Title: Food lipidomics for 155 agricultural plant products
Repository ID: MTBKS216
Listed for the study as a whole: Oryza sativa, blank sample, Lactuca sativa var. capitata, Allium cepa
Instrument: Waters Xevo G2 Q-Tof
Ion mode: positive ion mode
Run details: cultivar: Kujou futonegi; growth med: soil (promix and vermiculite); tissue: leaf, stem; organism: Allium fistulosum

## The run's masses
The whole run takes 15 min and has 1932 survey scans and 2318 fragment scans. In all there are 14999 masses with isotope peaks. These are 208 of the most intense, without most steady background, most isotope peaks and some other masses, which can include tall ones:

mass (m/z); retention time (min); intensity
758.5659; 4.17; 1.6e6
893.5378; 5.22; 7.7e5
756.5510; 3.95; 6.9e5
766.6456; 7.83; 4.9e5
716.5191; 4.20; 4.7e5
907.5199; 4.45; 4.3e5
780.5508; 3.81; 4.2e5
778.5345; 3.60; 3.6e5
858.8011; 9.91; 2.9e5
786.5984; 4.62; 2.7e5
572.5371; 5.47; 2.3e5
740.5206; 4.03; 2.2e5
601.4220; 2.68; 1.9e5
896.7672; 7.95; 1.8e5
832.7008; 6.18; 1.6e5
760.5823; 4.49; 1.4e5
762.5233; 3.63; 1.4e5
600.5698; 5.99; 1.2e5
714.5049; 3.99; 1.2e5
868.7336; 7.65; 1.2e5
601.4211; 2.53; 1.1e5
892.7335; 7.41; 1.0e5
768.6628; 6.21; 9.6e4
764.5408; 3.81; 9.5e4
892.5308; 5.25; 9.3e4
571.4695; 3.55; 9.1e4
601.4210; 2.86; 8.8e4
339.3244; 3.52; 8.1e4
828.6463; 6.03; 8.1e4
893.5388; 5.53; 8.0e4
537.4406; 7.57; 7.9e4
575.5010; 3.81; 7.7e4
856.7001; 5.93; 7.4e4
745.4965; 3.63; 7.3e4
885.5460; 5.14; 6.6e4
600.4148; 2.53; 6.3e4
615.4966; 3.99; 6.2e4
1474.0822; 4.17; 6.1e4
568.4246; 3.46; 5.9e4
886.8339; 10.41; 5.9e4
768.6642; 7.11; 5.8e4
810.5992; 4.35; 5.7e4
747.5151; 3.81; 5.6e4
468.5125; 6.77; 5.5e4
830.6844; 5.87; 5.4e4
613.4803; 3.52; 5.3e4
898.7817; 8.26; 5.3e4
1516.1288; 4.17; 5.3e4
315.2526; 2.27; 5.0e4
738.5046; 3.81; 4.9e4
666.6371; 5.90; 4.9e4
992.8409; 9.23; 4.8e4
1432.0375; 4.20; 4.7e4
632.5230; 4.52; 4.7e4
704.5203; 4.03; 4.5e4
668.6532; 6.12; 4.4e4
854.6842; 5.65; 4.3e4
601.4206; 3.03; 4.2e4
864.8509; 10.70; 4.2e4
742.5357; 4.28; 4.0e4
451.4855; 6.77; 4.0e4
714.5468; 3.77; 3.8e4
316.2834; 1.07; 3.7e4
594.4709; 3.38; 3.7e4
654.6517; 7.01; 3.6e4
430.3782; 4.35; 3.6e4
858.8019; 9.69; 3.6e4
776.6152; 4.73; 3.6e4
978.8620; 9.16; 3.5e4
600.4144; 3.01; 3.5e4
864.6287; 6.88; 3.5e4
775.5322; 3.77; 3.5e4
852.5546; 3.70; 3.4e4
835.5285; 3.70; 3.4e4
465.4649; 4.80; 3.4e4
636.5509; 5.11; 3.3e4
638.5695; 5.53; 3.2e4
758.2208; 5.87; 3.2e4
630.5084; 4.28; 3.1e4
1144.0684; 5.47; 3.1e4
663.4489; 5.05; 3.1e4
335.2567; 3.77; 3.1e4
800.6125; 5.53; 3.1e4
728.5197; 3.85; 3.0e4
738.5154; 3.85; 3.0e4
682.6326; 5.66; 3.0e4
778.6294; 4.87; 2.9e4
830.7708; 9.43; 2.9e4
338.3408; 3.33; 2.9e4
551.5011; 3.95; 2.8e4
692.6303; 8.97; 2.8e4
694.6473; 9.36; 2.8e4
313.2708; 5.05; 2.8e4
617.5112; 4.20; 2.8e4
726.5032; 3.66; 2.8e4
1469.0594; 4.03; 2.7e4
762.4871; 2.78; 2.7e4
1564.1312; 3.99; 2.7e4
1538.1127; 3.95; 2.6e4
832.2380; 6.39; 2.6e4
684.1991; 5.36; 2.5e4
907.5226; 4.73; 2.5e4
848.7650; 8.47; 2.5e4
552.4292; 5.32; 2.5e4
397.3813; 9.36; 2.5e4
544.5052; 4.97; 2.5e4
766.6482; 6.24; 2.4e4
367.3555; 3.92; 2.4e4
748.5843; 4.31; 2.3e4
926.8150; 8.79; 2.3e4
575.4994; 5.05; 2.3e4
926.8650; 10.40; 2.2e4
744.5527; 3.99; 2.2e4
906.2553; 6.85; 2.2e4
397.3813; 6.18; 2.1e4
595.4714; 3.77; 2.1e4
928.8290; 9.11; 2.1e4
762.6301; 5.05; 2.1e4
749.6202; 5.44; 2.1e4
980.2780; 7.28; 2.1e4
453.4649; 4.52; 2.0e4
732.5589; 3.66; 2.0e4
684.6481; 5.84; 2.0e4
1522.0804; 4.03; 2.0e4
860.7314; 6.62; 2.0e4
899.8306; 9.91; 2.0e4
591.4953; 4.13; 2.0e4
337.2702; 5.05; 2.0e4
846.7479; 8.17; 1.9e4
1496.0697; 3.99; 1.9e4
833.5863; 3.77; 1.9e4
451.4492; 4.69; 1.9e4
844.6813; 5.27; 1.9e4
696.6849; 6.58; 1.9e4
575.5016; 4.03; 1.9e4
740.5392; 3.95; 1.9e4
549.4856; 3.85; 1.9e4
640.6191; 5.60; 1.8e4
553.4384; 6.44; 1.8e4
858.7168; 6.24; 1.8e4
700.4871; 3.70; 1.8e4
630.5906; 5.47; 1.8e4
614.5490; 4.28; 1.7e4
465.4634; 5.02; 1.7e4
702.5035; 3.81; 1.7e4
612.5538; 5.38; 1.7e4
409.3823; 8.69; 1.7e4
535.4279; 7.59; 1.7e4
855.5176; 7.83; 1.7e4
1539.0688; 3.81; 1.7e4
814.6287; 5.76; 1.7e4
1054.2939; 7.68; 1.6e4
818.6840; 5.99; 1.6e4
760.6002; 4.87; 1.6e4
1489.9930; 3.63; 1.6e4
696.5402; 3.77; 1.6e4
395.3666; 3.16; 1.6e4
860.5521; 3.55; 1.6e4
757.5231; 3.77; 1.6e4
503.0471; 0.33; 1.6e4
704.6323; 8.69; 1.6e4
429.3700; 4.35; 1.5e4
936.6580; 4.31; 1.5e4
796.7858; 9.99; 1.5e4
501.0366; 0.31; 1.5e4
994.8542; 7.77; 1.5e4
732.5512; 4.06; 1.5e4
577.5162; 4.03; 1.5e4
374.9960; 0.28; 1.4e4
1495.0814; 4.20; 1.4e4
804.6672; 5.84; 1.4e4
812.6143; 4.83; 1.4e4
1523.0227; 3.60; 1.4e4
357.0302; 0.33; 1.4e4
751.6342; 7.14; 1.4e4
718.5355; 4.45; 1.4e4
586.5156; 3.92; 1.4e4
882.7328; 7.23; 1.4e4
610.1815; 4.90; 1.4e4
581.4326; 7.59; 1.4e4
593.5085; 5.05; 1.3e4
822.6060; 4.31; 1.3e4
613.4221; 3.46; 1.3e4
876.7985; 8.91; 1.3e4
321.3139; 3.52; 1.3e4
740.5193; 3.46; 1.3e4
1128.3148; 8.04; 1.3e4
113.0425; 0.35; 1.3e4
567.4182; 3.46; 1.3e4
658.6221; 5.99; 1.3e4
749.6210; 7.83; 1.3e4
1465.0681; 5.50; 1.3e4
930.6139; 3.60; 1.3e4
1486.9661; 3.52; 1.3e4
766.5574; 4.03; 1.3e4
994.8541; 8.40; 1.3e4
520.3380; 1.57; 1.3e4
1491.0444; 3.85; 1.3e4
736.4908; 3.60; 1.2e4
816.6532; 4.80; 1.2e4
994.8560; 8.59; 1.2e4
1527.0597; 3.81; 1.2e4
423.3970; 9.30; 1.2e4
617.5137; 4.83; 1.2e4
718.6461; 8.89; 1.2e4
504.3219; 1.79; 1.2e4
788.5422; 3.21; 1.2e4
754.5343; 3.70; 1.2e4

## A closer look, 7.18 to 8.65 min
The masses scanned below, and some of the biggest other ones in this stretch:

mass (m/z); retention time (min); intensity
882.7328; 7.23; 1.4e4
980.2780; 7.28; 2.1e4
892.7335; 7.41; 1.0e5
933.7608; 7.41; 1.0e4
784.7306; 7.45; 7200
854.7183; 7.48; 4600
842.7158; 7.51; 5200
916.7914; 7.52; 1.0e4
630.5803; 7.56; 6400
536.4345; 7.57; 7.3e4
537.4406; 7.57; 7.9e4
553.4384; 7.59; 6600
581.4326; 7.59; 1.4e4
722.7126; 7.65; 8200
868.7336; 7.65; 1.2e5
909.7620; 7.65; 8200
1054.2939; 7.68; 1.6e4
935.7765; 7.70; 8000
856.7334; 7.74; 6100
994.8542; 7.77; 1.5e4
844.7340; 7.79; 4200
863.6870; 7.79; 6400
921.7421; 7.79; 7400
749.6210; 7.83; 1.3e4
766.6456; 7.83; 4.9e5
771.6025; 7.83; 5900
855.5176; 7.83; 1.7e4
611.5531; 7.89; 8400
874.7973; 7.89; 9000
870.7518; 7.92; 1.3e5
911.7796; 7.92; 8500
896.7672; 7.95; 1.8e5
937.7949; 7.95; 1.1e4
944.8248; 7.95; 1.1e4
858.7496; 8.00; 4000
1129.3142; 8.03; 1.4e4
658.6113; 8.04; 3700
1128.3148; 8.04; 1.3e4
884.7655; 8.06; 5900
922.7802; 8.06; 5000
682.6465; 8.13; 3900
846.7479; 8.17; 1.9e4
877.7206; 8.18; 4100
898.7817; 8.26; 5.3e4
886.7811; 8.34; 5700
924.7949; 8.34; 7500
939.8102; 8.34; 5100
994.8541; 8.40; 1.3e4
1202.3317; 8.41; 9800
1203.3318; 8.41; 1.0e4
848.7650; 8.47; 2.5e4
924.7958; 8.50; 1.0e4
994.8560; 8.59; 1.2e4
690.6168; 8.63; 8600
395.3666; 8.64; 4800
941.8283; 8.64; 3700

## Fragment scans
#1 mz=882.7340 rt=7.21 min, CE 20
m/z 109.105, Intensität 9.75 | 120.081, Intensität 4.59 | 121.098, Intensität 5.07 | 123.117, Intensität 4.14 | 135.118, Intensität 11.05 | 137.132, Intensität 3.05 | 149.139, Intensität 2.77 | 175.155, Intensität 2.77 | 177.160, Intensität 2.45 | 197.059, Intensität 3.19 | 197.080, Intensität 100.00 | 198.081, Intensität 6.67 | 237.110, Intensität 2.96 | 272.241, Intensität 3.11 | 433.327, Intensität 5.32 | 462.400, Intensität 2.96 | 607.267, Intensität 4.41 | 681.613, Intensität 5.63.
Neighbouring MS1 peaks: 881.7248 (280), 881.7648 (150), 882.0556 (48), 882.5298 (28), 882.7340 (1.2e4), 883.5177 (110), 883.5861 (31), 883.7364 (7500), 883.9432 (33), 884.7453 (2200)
Tentatively Ubiquinol, COc1c(O)c(C)c(CC=C(C)CCC=C(C)CCC=C(C)CCC=C(C)CCC=C(C)CCC=C(C)CCC=C(C)CCC=C(C)CCC=C(C)CCC=C(C)C)c(O)c1OC (C59H92O4, [M+NH4]+).
Structure candidates for C59H92O4 [M+NH4]+, most likely first:
- Ubiquinol, COc1c(O)c(C)c(CC=C(C)CCC=C(C)CCC=C(C)CCC=C(C)CCC=C(C)CCC=C(C)CCC=C(C)CCC=C(C)CCC=C(C)CCC=C(C)C)c(O)c1OC, p=0.69
- something else, p=0.31
Peak formulas, by exact mass:
- 681.613: C46H81O3+
- 197.080: C10H13O4+
- 123.117: C9H15+

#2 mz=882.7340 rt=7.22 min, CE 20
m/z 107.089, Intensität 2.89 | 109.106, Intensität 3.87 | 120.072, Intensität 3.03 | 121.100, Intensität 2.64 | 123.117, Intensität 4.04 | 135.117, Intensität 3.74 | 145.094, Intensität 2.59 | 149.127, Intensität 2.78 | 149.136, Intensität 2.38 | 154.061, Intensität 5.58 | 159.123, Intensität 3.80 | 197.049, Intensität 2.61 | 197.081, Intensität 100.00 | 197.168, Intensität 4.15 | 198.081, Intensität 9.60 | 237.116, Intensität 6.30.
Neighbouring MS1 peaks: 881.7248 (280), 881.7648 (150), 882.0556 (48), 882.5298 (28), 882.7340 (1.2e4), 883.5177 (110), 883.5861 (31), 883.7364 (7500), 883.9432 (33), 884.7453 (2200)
Tentatively Ubiquinol, COc1c(O)c(C)c(CC=C(C)CCC=C(C)CCC=C(C)CCC=C(C)CCC=C(C)CCC=C(C)CCC=C(C)CCC=C(C)CCC=C(C)CCC=C(C)C)c(O)c1OC (C59H92O4, [M+NH4]+).
Structure candidates for C59H92O4 [M+NH4]+, most likely first:
- Ubiquinol, COc1c(O)c(C)c(CC=C(C)CCC=C(C)CCC=C(C)CCC=C(C)CCC=C(C)CCC=C(C)CCC=C(C)CCC=C(C)CCC=C(C)CCC=C(C)C)c(O)c1OC, p=0.70
- something else, p=0.30
Peak formulas, by exact mass:
- 197.081: C10H13O4+
- 123.117: C9H15+

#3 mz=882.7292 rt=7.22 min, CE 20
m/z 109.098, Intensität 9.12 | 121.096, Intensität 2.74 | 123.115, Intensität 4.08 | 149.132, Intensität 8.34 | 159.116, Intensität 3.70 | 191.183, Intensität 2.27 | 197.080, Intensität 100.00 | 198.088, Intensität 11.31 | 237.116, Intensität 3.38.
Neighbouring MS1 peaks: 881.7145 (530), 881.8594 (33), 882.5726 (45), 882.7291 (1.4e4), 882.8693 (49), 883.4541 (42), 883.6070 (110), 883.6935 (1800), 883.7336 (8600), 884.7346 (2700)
Likely Ubiquinol, COc1c(O)c(C)c(CC=C(C)CCC=C(C)CCC=C(C)CCC=C(C)CCC=C(C)CCC=C(C)CCC=C(C)CCC=C(C)CCC=C(C)CCC=C(C)C)c(O)c1OC (C59H92O4, [M+NH4]+).
Structure candidates for C59H92O4 [M+NH4]+, most likely first:
- Ubiquinol, COc1c(O)c(C)c(CC=C(C)CCC=C(C)CCC=C(C)CCC=C(C)CCC=C(C)CCC=C(C)CCC=C(C)CCC=C(C)CCC=C(C)CCC=C(C)C)c(O)c1OC, p=0.70
- something else, p=0.30
Peak formulas, by exact mass:
- 198.088: C10H14O4+•
- 197.080: C10H13O4+ (piece *Cc1c(C)c(O)c(OC)c(OC)c1O)
- 149.132: C11H17+

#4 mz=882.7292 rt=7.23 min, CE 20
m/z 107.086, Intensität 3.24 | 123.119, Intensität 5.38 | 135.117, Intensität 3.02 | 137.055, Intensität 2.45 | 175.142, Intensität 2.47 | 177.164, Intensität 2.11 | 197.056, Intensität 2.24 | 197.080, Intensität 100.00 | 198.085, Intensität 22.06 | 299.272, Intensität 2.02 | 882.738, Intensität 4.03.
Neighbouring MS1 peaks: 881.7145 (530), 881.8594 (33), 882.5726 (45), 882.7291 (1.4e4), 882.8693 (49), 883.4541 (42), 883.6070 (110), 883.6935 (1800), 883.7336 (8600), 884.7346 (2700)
Likely Ubiquinol, COc1c(O)c(C)c(CC=C(C)CCC=C(C)CCC=C(C)CCC=C(C)CCC=C(C)CCC=C(C)CCC=C(C)CCC=C(C)CCC=C(C)CCC=C(C)C)c(O)c1OC (C59H92O4, [M+NH4]+).
Structure candidates for C59H92O4 [M+NH4]+, most likely first:
- Ubiquinol, COc1c(O)c(C)c(CC=C(C)CCC=C(C)CCC=C(C)CCC=C(C)CCC=C(C)CCC=C(C)CCC=C(C)CCC=C(C)CCC=C(C)CCC=C(C)C)c(O)c1OC, p=0.71
- something else, p=0.29
Peak formulas, by exact mass:
- 882.738: C59H96NO4+ (precursor)
- 197.080: C10H13O4+ (piece *Cc1c(C)c(O)c(OC)c(OC)c1O)

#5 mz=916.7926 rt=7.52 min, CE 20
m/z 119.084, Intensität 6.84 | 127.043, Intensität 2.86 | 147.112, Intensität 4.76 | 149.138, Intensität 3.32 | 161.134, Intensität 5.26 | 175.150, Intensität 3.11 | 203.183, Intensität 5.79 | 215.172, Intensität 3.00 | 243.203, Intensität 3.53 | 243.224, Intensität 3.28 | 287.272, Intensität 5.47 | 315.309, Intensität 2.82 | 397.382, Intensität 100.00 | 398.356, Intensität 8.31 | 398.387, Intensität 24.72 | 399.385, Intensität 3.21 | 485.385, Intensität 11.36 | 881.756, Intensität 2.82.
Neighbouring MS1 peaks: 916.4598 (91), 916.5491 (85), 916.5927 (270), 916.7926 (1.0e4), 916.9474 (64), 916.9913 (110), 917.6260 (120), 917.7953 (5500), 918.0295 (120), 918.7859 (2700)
Level 3: C57H102O7 | [M+NH4]+ | CCCCCCCCCCCCCCCCCCCCCC(=O)OCC1OC(OC2CCC3(C)C(=CCC4C3CCC3(C)C(C(C)CCC(CC)C(C)C)CCC43)C2)C(O)C(O)C1O or isomer Chain isomers are possible.
Peak formulas, by exact mass:
- 485.385: C28H53O6+
- 397.382: C29H49+
- 287.272: C21H35+

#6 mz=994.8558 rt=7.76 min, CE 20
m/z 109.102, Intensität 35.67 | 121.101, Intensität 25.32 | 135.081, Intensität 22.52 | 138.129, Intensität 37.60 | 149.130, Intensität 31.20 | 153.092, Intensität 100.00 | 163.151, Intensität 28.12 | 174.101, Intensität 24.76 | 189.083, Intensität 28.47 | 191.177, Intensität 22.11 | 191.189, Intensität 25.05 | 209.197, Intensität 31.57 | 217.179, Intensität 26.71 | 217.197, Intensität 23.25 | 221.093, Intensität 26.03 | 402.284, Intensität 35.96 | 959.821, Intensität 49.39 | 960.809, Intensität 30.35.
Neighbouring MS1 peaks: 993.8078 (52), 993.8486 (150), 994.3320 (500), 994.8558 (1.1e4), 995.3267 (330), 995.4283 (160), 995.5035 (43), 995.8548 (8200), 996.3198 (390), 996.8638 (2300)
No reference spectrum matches. No confident formula. Neutral losses: H2O + NH3 to 959.821. Low-mass fragments fit 109.102 C8H13+.

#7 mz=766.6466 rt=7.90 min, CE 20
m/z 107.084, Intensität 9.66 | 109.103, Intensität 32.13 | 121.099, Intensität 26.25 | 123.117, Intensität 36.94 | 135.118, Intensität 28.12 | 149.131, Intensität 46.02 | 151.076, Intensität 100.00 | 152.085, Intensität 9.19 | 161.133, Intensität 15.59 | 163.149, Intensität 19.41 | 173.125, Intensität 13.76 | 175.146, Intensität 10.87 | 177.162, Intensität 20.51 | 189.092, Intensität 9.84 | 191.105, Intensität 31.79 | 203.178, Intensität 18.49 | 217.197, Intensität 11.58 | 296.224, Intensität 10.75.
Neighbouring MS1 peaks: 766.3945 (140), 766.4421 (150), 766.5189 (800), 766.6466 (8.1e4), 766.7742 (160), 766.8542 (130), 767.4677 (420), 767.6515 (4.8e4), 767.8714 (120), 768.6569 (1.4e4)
Tentatively Plastoquinone, CC(C)=CCCC(C)=CCCC(C)=CCCC(C)=CCCC(C)=CCCC(C)=CCCC(C)=CCCC(C)=CCCC(C)=CCC1=CC(=O)C(C)=C(C)C1=O or a related isomer (C53H80O2, [M+NH4]+). Class: Prenol lipids. This scan alone may not settle the call.
Structure candidates for C53H80O2 [M+NH4]+, most likely first:
- Plastoquinone, CC(C)=CCCC(C)=CCCC(C)=CCCC(C)=CCCC(C)=CCCC(C)=CCCC(C)=CCCC(C)=CCCC(C)=CCC1=CC(=O)C(C)=C(C)C1=O, p=0.28
- CC(C)=CCCC(C)=CCCC(C)=CCCC(C)=CCCC(C)=CCCC=C(C)CCC(C)=CCCC(C)=CCCC(C)=CCC1=CC(=O)C(C)=C(C)C1=O, p=0.05
- CC(C)=CCCC(C)=CCCC(C)=CCCC(C)=CCCC(C)=CCCC(C)=CCCC(C)=CCCC(C)=CCCC(C)=CCCC1=CC(=O)C=C(C)C1=O, p=0.03
- something else, p=0.64
Peak formulas, by exact mass:
- 203.178: C15H23+
- 189.092: C12H13O2+
- 163.149: C12H19+
- 161.133: C12H17+
- 151.076: C9H11O2+
- 149.131: C11H17+
- 123.117: C9H15+

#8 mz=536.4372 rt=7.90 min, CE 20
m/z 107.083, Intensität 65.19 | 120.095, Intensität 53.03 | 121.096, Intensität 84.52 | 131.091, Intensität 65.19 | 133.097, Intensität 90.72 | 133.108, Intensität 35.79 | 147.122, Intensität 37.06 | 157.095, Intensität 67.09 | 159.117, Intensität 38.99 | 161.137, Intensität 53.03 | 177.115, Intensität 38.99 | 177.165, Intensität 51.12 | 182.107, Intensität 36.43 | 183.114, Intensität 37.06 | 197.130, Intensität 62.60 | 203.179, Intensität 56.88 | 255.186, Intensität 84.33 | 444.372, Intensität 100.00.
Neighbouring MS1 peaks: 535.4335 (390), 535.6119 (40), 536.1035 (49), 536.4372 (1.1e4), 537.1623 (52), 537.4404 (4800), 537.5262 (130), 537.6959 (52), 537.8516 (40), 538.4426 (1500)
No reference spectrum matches. No confident formula. Low-mass fragments fit 159.117 C12H15+, 133.097 C5H13N2O2+.

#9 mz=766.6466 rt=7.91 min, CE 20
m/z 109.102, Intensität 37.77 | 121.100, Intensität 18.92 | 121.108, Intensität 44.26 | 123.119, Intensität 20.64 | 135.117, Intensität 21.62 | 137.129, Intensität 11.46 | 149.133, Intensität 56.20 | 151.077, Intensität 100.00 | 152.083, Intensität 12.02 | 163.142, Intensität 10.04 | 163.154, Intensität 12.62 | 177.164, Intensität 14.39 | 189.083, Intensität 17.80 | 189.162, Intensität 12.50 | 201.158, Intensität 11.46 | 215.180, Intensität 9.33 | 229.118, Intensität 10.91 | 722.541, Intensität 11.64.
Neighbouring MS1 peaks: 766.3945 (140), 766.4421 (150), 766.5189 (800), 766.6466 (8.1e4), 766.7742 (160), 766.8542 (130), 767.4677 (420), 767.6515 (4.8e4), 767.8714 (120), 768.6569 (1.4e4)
Best ion formula, uncertain: C53H84NO2+.

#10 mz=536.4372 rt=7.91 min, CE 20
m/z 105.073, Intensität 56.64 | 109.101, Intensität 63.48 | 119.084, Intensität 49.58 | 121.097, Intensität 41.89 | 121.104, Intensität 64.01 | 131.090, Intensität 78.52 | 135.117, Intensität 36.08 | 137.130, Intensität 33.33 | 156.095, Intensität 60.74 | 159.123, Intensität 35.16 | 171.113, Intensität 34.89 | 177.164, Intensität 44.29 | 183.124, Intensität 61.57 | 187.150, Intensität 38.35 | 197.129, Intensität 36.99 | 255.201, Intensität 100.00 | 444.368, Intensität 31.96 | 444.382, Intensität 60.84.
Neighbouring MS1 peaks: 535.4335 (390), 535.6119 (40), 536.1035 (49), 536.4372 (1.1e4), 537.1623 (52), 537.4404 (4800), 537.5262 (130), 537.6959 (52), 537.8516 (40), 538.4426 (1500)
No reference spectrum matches. No confident formula. Low-mass fragments fit 159.123 C6H15N4O+, 109.101 C8H13+.

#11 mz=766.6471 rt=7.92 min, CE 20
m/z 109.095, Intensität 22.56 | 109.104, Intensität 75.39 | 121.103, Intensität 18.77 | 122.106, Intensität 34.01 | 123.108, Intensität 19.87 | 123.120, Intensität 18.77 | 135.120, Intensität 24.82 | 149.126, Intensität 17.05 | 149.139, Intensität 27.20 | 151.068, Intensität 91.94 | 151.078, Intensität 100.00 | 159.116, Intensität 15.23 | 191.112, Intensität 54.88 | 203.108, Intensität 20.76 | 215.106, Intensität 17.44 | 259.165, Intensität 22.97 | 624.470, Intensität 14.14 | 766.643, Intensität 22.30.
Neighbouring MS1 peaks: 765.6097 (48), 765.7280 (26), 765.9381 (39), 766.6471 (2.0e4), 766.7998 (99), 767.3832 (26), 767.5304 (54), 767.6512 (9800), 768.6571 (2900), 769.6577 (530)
Best ion formula, uncertain: C53H84NO2+. This scan alone may not settle the call. Much of the strong signal is not assigned to this ion.

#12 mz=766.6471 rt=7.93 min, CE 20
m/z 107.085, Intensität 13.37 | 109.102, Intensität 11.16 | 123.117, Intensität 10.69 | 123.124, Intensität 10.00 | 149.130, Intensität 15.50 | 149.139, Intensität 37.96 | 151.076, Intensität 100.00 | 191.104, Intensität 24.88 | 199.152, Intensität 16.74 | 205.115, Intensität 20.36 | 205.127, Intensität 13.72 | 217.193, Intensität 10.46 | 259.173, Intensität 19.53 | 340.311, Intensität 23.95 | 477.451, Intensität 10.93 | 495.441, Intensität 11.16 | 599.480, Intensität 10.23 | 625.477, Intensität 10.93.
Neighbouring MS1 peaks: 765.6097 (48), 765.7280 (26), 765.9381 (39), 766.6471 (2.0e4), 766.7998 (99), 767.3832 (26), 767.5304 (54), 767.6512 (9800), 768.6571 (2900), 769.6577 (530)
C53H84NO2+; most likely C53H80O2 as [M+NH4]+. No structure assigned. This scan alone may not settle the call.
Structure candidates for C53H80O2 [M+NH4]+, most likely first:
- Plastoquinone, CC(C)=CCCC(C)=CCCC(C)=CCCC(C)=CCCC(C)=CCCC(C)=CCCC(C)=CCCC(C)=CCCC(C)=CCC1=CC(=O)C(C)=C(C)C1=O, p=0.33
- CC(C)=CCCC(C)=CCCC(C)=CCCC(C)=CCCC(C)=CCCC=C(C)CCC(C)=CCCC(C)=CCCC(C)=CCC1=CC(=O)C(C)=C(C)C1=O, p=0.03
- something else, p=0.64
Peak formulas, by exact mass:
- 599.480: C42H63O2+ loss of C11H21N
- 495.441: C34H57NO+•
- 340.311: C25H40+•
- 151.076: C9H11O2+
- 123.117: C9H15+
- 109.102: C8H13+
- 107.085: C8H11+

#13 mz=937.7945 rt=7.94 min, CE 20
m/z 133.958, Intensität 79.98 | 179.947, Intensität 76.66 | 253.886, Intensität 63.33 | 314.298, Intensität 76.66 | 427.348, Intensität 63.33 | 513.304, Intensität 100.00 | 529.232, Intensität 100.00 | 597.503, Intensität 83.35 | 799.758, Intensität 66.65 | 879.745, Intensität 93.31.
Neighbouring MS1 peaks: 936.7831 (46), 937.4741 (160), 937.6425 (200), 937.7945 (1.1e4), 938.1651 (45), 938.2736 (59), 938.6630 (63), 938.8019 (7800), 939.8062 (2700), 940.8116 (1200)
Composition C59H105N2O6+; not identified further. Another ion of the same compound would help confirm this.

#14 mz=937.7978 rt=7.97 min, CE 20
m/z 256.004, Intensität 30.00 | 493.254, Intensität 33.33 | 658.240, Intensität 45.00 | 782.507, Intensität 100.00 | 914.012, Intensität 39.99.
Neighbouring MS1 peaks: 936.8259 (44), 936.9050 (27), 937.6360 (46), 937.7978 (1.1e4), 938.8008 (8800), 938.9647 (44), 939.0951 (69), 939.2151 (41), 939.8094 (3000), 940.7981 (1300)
Composition C59H105N2O6+; not identified further. Another ion of the same compound would help confirm this. Much of the strong signal is not assigned to this ion.

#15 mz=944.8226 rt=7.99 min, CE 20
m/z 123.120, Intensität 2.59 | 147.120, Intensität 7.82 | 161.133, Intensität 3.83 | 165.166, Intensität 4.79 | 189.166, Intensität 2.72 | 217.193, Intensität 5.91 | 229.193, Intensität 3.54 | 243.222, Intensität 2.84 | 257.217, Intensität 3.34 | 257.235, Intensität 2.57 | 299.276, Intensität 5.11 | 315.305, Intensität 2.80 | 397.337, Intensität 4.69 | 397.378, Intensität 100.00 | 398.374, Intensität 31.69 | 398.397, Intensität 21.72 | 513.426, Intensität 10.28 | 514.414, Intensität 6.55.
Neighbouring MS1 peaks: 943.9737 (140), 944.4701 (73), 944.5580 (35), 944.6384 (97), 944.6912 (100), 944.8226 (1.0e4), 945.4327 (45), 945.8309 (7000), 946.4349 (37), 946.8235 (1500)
Best ion formula, uncertain: C59H110NO7+. Much of the strong signal is not assigned to this ion.

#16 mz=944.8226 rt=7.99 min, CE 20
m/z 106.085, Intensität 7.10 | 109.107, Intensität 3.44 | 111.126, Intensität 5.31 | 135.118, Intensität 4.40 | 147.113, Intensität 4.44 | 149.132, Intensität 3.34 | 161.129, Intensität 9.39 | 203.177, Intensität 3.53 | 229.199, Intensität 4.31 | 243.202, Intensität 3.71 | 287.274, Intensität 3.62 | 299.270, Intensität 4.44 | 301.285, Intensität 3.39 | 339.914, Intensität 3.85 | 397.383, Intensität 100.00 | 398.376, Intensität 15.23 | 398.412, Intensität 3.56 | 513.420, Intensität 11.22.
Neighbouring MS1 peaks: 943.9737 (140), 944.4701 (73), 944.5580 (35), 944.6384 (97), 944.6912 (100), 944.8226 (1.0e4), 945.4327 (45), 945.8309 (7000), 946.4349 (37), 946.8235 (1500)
Likely CCCCCCCCCCCCCCCCCCCCCCCC(=O)OCC1OC(OC2CCC3(C)C(=CCC4C3CCC3(C)C(C(C)CCC(CC)C(C)C)CCC43)C2)C(O)C(O)C1O or a close isomer (C59H106O7, [M+NH4]+). Class: Steroids and steroid derivatives.
Structure candidates for C59H106O7 [M+NH4]+, most likely first:
- CCCCCCCCCCCCCCCCCCCCCCCC(=O)OCC1OC(OC2CCC3(C)C(=CCC4C3CCC3(C)C(C(C)CCC(CC)C(C)C)CCC43)C2)C(O)C(O)C1O, p=0.09
- CCCCCCCCCCCCCCCCCCCCCCCCC(=O)OCC1OC(OC2CCC3(C)C(=CCC4C3CCC3(C)C(C(C)CCC(C)C(C)C)CCC43)C2)C(O)C(O)C1O, p=0.07
- CCCCCCCCCCCCCCCCCCCCCCCCCC(=O)OCC1OC(OC2CCC3(C)C(=CCC4C3CCC3(C)C(C(C)CCCC(C)C)CCC43)C2)C(O)C(O)C1O, p=0.04
- something else, p=0.80
Peak formulas, by exact mass:
- 513.420: C33H55NO3+•
- 398.376: C28H48N+
- 397.383: C29H49+

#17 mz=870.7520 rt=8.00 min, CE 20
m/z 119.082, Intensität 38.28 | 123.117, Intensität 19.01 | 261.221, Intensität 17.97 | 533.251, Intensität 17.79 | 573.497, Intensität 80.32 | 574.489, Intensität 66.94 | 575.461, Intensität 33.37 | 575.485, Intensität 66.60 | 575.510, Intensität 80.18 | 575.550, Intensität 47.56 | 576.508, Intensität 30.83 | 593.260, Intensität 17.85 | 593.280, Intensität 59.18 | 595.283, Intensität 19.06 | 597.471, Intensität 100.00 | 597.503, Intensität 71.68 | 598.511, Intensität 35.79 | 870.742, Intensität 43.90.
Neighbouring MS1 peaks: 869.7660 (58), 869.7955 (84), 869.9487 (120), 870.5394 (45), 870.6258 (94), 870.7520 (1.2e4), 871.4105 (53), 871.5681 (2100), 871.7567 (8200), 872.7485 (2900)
Composition C55H100NO6+; not identified further. This scan alone may not settle the call.

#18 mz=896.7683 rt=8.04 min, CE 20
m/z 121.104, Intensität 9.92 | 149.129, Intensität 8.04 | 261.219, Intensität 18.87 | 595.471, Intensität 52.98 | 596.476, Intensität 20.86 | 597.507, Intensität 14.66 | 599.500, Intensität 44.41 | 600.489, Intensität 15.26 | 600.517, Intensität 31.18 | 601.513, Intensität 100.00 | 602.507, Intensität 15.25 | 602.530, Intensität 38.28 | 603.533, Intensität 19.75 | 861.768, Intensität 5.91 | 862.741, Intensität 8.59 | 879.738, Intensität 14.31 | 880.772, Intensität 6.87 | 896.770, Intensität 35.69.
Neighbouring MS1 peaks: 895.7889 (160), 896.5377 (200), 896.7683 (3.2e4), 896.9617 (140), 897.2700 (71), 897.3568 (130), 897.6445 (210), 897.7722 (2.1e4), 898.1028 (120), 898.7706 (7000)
Composition C57H102NO6+; not identified further. Class: Glycerolipids.
Peak formulas, by exact mass:
- 896.770: C57H102NO6+ (precursor)
- 879.738: C57H99O6+ loss of NH3
- 603.533: C39H71O4+
- 602.530: C39H70O4+•
- 600.517: C35H70NO6+
- 599.500: C39H67O4+
- 597.507: C36H69O6+
- 595.471: C39H63O4+

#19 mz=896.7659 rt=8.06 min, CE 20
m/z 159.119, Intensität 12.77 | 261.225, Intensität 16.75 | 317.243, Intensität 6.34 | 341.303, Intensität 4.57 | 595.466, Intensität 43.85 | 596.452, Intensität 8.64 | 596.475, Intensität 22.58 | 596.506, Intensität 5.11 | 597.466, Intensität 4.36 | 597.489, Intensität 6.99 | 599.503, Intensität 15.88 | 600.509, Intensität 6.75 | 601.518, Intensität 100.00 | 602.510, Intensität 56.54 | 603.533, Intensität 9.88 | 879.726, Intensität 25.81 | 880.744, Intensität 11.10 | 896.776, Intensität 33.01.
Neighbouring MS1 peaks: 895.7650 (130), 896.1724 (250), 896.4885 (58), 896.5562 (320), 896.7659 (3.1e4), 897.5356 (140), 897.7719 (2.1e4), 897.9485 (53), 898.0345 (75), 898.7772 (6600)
Composition C57H102NO6+; not identified further. Class: Glycerolipids. This scan alone may not settle the call.
Peak formulas, by exact mass:
- 896.776: C57H102NO6+ (precursor)
- 880.744: C56H98NO6+ loss of CH4
- 603.533: C39H71O4+
- 602.510: C38H68NO4+
- 601.518: C39H69O4+
- 599.503: C39H67O4+
- 597.489: C39H65O4+
- 596.506: C39H66NO3+
- 341.303: C21H41O3+

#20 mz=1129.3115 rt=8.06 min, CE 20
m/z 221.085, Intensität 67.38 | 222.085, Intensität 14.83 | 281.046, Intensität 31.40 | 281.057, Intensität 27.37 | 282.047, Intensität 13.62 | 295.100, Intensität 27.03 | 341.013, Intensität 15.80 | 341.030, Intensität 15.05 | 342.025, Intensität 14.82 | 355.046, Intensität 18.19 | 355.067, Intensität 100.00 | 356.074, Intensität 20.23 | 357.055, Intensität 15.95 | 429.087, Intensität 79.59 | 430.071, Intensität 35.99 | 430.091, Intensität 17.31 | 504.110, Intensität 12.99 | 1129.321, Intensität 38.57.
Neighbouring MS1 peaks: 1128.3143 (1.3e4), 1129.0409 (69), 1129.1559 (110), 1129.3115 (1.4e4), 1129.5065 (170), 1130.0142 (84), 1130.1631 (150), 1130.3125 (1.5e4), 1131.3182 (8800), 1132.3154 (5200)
Likely siloxane background ion.

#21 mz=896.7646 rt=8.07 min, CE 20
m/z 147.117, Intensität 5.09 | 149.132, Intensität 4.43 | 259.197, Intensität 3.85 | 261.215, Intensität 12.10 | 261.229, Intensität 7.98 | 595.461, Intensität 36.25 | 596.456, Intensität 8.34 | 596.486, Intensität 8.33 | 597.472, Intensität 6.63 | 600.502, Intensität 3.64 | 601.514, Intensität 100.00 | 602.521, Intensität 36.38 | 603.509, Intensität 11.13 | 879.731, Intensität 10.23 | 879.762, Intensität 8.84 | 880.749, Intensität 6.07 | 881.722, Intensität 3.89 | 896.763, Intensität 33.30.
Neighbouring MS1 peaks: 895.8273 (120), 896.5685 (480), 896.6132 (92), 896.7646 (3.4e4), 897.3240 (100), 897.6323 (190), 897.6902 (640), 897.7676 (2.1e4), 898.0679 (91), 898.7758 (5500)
Composition C57H102NO6+; not identified further.

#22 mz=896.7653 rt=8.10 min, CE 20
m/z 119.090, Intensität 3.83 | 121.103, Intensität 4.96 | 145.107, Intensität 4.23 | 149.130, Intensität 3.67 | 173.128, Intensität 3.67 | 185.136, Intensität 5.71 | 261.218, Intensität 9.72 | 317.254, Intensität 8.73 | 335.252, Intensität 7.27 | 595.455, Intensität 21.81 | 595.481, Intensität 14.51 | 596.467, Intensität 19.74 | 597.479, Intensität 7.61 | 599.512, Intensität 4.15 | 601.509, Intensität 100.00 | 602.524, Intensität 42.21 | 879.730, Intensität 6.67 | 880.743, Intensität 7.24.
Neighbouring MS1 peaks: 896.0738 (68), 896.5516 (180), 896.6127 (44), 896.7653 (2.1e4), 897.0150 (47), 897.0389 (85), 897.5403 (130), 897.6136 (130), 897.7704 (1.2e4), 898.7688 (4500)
Composition C57H102NO6+; not identified further. Class: Glycerolipids.
Peak formulas, by exact mass:
- 880.743: C56H98NO6+ loss of CH4
- 602.524: C39H70O4+•
- 601.509: C38H67NO4+•
- 596.467: C38H62NO4+
- 595.481: C35H65NO6+•

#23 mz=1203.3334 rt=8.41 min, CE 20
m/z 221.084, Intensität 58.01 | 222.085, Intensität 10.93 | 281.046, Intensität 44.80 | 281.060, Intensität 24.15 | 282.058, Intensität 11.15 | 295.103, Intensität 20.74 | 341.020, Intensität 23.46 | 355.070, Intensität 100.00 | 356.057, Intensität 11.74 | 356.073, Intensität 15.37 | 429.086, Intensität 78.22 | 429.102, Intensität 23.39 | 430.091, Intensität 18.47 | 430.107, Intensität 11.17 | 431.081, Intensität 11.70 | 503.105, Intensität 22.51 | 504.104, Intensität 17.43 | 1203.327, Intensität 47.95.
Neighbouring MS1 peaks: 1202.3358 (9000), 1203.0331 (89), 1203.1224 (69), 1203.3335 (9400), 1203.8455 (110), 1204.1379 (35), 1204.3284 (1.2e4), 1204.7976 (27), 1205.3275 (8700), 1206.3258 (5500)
Likely siloxane background ion.

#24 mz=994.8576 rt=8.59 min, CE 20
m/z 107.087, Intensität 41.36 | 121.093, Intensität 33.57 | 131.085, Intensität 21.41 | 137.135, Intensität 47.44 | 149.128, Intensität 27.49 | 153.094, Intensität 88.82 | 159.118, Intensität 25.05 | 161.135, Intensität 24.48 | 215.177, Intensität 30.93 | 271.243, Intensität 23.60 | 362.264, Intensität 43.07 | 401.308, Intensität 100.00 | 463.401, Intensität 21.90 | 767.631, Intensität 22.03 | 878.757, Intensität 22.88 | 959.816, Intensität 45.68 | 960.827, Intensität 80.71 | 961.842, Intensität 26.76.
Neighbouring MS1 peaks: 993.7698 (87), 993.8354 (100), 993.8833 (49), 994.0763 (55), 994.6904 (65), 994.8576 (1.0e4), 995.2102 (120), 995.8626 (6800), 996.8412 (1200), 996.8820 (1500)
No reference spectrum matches. No confident formula. Low-mass fragments fit 159.118 C12H15+, 149.128 C6H17N2O2+.

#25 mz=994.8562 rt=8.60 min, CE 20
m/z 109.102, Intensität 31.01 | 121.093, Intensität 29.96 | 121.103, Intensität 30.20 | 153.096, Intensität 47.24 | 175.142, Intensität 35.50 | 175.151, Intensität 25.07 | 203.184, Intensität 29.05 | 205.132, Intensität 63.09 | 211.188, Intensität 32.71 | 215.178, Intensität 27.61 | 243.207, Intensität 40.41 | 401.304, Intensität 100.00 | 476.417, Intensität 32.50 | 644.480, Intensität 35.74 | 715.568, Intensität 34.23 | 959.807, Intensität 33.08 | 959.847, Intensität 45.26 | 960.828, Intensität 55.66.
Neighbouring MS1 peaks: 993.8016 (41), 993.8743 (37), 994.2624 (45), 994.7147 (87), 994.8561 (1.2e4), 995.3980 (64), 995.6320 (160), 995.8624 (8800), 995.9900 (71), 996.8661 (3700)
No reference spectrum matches. No confident formula. Low-mass fragments fit 109.102 C8H13+.

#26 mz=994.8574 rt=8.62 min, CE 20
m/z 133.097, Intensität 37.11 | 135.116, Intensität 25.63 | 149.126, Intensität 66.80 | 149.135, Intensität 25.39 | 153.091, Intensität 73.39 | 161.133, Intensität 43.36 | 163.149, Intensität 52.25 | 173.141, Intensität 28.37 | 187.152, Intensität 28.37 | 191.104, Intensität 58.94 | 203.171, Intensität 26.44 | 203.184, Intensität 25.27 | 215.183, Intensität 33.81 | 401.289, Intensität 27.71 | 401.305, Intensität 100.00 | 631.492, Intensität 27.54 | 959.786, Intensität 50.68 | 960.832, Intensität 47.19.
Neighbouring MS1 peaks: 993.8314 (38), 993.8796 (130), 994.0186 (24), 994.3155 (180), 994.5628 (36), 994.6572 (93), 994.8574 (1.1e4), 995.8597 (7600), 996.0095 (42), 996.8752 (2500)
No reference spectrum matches. No confident formula. Low-mass fragments fit 163.149 C12H19+, 161.133 C12H17+.

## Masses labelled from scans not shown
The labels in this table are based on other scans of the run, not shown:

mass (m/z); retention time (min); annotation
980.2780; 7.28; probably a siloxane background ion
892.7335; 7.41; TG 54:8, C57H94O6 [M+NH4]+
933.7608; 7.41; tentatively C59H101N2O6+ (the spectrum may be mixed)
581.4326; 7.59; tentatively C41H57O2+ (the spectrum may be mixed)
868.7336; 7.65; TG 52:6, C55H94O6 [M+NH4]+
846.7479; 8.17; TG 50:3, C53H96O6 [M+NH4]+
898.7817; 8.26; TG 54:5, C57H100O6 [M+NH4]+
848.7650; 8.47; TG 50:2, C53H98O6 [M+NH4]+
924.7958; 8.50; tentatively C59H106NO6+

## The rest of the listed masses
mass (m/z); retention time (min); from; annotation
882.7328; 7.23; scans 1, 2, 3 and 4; likely Ubiquinol, C59H92O4 [M+NH4]+
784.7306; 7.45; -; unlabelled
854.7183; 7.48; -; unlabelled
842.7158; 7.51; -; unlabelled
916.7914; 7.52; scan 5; tentatively CCCCCCCCCCCCCCCCCCCCCC(=O)OCC1OC(OC2CCC3(C)C(=CCC4C3CCC3(C)C(C(C)CCC(CC)C(C)C)CCC43)C2)C(O)C(O)C1O or an isomer, C57H102O7 [M+NH4]+
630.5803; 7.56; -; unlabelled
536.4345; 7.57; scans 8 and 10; unlabelled
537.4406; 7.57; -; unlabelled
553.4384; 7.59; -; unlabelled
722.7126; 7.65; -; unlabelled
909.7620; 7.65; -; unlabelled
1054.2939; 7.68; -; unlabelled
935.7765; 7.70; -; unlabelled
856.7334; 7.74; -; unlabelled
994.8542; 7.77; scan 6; unlabelled
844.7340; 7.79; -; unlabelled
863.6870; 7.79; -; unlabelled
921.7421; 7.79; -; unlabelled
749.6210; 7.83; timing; probably [M+H]+ of the molecule that gives 766.6456 (tentatively Plastoquinone or an isomer)
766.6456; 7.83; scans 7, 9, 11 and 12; tentatively Plastoquinone or an isomer, C53H80O2 [M+NH4]+
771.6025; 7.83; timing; probably [M+Na]+ of the molecule that gives 766.6456 (tentatively Plastoquinone or an isomer)
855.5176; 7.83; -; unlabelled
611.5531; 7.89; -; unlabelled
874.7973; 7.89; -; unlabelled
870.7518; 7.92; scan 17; probably C55H100NO6+
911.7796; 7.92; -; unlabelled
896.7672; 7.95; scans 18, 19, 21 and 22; C57H102NO6+
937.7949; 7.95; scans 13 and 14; probably C59H105N2O6+
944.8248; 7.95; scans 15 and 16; likely CCCCCCCCCCCCCCCCCCCCCCCC(=O)OCC1OC(OC2CCC3(C)C(=CCC4C3CCC3(C)C(C(C)CCC(CC)C(C)C)CCC43)C2)C(O)C(O)C1O or an isomer, C59H106O7 [M+NH4]+
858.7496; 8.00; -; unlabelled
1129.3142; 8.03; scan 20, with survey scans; probably an isotope peak of 1128.3148
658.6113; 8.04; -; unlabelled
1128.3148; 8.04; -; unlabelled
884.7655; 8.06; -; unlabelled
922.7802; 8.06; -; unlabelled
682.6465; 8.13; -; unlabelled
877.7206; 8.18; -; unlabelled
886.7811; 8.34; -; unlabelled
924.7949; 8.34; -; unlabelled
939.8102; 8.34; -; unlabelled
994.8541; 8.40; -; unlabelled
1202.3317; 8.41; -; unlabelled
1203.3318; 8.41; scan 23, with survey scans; probably an isotope peak of 1202.3317
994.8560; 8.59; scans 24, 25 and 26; unlabelled
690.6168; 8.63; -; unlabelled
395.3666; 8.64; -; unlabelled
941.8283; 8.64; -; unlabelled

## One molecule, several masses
- At 7.83 min, 3 masses probably come from one molecule, tentatively Plastoquinone or an isomer (C53H80O2): 766.6456 [M+NH4]+, 749.6210 [M+H]+ and 771.6025 [M+Na]+.